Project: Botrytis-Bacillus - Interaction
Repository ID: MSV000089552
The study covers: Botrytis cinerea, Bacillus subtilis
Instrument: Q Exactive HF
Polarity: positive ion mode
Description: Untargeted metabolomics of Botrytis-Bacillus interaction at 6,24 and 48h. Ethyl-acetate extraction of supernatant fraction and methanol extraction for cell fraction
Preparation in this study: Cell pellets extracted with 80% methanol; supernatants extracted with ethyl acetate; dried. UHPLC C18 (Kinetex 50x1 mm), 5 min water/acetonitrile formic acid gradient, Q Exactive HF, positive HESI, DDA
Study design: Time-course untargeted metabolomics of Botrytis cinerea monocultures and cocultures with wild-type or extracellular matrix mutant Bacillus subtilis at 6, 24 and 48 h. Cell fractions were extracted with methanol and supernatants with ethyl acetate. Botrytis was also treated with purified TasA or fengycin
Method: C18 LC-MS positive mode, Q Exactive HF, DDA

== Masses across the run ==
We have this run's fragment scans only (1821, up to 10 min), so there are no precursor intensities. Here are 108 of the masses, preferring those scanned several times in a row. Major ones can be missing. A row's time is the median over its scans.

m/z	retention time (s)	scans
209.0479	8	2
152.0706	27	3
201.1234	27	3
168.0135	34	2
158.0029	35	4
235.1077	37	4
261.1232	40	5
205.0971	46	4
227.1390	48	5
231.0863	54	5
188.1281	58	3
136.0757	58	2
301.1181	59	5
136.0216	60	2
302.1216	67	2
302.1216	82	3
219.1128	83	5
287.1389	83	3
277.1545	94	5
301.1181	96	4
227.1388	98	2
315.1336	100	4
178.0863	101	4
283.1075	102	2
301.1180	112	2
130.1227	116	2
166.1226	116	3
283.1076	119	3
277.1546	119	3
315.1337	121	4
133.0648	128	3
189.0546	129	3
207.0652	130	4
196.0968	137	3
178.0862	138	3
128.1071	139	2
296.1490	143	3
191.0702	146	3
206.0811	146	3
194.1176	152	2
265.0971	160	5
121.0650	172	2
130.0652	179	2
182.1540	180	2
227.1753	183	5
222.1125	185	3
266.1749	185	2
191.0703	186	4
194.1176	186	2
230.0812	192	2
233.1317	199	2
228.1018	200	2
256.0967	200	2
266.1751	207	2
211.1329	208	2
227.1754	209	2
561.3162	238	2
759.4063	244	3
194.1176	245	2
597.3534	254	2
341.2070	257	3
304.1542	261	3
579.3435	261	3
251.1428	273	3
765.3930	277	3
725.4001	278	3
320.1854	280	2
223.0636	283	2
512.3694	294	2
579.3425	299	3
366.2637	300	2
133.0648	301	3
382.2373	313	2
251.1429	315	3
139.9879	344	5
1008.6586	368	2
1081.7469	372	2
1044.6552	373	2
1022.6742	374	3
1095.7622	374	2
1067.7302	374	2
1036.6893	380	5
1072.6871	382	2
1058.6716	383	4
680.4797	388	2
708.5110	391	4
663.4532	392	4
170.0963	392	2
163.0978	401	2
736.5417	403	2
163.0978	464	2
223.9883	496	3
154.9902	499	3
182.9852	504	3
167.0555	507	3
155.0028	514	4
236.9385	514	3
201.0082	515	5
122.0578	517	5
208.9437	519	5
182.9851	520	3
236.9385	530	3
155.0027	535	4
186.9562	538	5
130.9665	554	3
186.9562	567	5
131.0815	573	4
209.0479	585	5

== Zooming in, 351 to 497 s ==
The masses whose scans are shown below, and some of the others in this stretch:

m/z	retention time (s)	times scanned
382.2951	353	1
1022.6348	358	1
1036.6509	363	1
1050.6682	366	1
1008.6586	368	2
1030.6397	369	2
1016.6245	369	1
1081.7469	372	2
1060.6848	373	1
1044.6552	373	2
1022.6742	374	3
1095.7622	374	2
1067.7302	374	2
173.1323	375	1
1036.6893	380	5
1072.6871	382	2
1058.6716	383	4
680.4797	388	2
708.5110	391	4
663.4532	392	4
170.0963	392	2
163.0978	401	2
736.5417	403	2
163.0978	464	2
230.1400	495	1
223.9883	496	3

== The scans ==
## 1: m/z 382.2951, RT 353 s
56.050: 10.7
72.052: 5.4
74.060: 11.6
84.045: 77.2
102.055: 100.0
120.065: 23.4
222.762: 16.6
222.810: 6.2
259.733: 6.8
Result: Ion formula probably C22H40NO4+. Another ion of the same compound would help confirm this. (p = 0.61)

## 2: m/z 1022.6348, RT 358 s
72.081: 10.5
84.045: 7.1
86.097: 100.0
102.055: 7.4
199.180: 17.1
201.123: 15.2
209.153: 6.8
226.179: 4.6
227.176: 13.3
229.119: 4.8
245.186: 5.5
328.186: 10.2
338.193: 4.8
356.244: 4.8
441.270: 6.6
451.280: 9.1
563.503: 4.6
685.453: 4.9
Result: Ion formula probably C51H88N7O14+. (p = 0.61)

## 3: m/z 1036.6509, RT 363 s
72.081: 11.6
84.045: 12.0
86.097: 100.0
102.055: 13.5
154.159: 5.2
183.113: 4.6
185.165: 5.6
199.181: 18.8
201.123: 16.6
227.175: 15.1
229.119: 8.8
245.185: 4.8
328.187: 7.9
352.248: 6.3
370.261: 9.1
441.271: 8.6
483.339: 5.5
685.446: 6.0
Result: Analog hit: Surfactin B | CC(C)CCCCCCCCC1CC(=O)NC(CCC(=O)O)C(=O)NC(CC(C)C)C(=O)NC(CC(C)C)C(=O)NC(C(C)C)C(=O)NC(CC(=O)O)C(=O)NC(CC(C)C)C(=O)NC(CC(C)C)C(=O)O1 | [M+H]+ | delta +13.9793 | +O -H2. That gives C52H89N7O14 ([M+H]+). Probably CH2 oxidized to a carbonyl; the site is not known. The link is tentative.

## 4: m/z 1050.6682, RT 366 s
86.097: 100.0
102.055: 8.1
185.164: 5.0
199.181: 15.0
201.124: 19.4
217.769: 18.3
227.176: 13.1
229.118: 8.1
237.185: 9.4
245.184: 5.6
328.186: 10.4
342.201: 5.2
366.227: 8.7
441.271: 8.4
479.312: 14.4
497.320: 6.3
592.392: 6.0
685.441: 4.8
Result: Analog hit: Surfactin B | CC(C)CCCCCCCCC1CC(=O)NC(CCC(=O)O)C(=O)NC(CC(C)C)C(=O)NC(CC(C)C)C(=O)NC(C(C)C)C(=O)NC(CC(=O)O)C(=O)NC(CC(C)C)C(=O)NC(CC(C)C)C(=O)O1 | [M+H]+ | delta +27.9949 | +CO. Likely C53H91N7O14, observed as [M+H]+. Treat the relationship as a lead only.

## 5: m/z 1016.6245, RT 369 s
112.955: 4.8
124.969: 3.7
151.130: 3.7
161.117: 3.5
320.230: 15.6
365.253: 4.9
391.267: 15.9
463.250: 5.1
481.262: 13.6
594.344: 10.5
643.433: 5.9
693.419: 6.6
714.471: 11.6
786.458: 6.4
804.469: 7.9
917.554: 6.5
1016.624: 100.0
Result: Likely formula C50H87N7O13 ([M+Na]+, ion C50H87N7NaO13+). (p = 0.97). Likely class: Peptidomimetics.
Ranked candidates for C50H87N7O13 [M+Na]+: CC(C)CCCCCCCC1CC(=O)NC(CCC(=O)O)C(=O)NC(CC(C)C)C(=O)NC(CC(C)C)C(=O)NC(C(C)C)C(=O)NC(CC(=O)O)C(=O)NC(CC(C)C)C(=O)NC(C(C)C)C(=O)O1: 43% | CCC(C)CCCCCCC1CC(=O)NC(CCC(=O)O)C(=O)NC(CC(C)C)C(=O)NC(CC(C)C)C(=O)NC(C(C)C)C(=O)NC(CC(=O)O)C(=O)NC(CC(C)C)C(=O)NC(C(C)C)C(=O)O1: 6% | none of these: 51%

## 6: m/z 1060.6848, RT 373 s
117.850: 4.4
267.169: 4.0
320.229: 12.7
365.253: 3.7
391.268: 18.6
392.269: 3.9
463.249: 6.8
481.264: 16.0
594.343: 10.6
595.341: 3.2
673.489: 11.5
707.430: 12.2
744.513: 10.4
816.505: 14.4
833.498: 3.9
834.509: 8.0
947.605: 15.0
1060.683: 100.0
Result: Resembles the [M+Na]+ spectrum of Surfactin B (CC(C)CCCCCCCCC1CC(=O)NC(CCC(=O)O)C(=O)NC(CC(C)C)C(=O)NC(CC(C)C)C(=O)NC(C(C)C)C(=O)NC(CC(=O)O)C(=O)NC(CC(C)C)C(=O)NC(CC(C)C)C(=O)O1, m/z 1044.6567); the precursor differs by +CH4. Ion C53H95N7NaO13+, neutral C53H95N7O13. The formula is firmer than the structure.

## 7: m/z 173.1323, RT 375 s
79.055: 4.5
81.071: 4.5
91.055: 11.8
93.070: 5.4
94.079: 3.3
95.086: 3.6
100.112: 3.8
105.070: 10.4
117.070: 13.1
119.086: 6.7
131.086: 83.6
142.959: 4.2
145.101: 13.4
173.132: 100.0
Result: Ion formula C13H17+; adduct and structure open. (p = 0.99)

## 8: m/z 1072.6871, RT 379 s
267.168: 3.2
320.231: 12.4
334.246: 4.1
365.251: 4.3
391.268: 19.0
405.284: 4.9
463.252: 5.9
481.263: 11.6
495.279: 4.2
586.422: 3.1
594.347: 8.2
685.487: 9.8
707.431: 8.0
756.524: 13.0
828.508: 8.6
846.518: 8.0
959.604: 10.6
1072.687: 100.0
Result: [M+Na]+ of C54H95N7O13: Surfactin D, CC(C)CCCCCCCCCCC1CC(=O)NC(CCC(=O)O)C(=O)NC(CC(C)C)C(=O)NC(CC(C)C)C(=O)NC(C(C)C)C(=O)NC(CC(=O)O)C(=O)NC(CC(C)C)C(=O)NC(CC(C)C)C(=O)O1, or an isomer much like it. (p = 0.90). Likely class: Peptidomimetics.
Ranked candidates for C54H95N7O13 [M+Na]+: Surfactin D, CC(C)CCCCCCCCCCC1CC(=O)NC(CCC(=O)O)C(=O)NC(CC(C)C)C(=O)NC(CC(C)C)C(=O)NC(C(C)C)C(=O)NC(CC(=O)O)C(=O)NC(CC(C)C)C(=O)NC(CC(C)C)C(=O)O1: 34% | CCC(C)CCCCCCCCC1CC(=O)NC(CCC(=O)OC)C(=O)NC(CC(C)C)C(=O)NC(CC(C)C)C(=O)NC(C(C)C)C(=O)NC(CC(=O)O)C(=O)NC(CC(C)C)C(=O)NC(CC(C)C)C(=O)O1: 9% | CCCC1NC(=O)C(CCC(=O)O)NC(=O)CC(CCCCCCCCCCCC(C)C)OC(=O)C(C(C)C)NC(=O)C(CC(C)C)NC(=O)C(CC(=O)O)NC(=O)C(CC(C)C)NC(=O)C(CC(C)C)NC1=O: 7% | CCC(C)C1NC(=O)C(CC(C)C)NC(=O)C(CC(=O)O)NC(=O)C(C(C)C)NC(=O)C(CC(C)C)NC(=O)C(CC(C)C)NC(=O)C(CCC(=O)O)NC(=O)CC(CCCCCCCCCCC(C)C)OC1=O (in silico): 4% | CCC(C)CCCCCCCCC1CC(=O)NC(CCC(=O)OC)C(=O)NC(CC(C)C)C(=O)NC(CC(C)C)C(=O)NC(C(C)C)C(=O)NC(CC(=O)O)C(=O)NC(CC(C)C)C(=O)NC(C(C)CC)C(=O)O1: 4% | none of these: 42%

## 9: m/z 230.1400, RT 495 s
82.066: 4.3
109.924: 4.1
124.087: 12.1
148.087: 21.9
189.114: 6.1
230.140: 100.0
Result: Ion formula C12H16N5+; adduct and structure open. (p = 0.94)

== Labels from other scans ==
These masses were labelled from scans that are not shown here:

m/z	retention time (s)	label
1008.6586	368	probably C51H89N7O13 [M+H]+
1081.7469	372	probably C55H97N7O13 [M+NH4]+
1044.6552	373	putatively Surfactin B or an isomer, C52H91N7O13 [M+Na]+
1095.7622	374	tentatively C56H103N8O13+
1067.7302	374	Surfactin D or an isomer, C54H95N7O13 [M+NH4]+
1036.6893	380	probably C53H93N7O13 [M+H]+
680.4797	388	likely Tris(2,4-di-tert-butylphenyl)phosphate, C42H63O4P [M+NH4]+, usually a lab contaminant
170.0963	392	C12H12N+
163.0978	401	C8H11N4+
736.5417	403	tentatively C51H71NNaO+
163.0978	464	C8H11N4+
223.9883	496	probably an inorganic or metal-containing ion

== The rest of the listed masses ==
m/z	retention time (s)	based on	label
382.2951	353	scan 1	tentatively C22H40NO4+
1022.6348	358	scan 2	tentatively C51H88N7O14+
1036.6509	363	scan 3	probably C52H89N7O14 [M+H]+
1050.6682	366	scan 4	probably C53H91N7O14 [M+H]+
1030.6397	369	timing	probably [M+Na]+ of the molecule that gives 1008.6586 (C51H89N7O13)
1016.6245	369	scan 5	probably C50H87N7O13 [M+Na]+
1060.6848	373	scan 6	probably C53H95N7O13 [M+Na]+
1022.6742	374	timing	probably [M+H]+ of the molecule that gives 1044.6552 (putatively Surfactin B or an isomer)
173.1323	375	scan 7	C13H17+
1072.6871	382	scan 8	Surfactin D or an isomer, C54H95N7O13 [M+Na]+
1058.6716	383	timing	probably [M+Na]+ of the molecule that gives 1036.6893 (C53H93N7O13)
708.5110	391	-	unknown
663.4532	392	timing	probably [M+H]+ of the molecule that gives 680.4797 (likely Tris(2,4-di-tert-butylphenyl)phosphate), usually a lab contaminant
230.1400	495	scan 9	C12H16N5+

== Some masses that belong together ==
- At 368 s, 2 masses probably come from one molecule, C51H89N7O13: 1008.6586 [M+H]+ and 1030.6397 [M+Na]+.
- At 373 s, 2 masses probably come from one molecule, putatively Surfactin B or an isomer (C52H91N7O13): 1044.6552 [M+Na]+ and 1022.6742 [M+H]+.
- At 380 s, 2 masses probably come from one molecule, C53H93N7O13: 1036.6893 [M+H]+ and 1058.6716 [M+Na]+.
- At 388 s, 2 masses probably come from one molecule, likely Tris(2,4-di-tert-butylphenyl)phosphate (C42H63O4P), usually a lab contaminant: 680.4797 [M+NH4]+ and 663.4532 [M+H]+.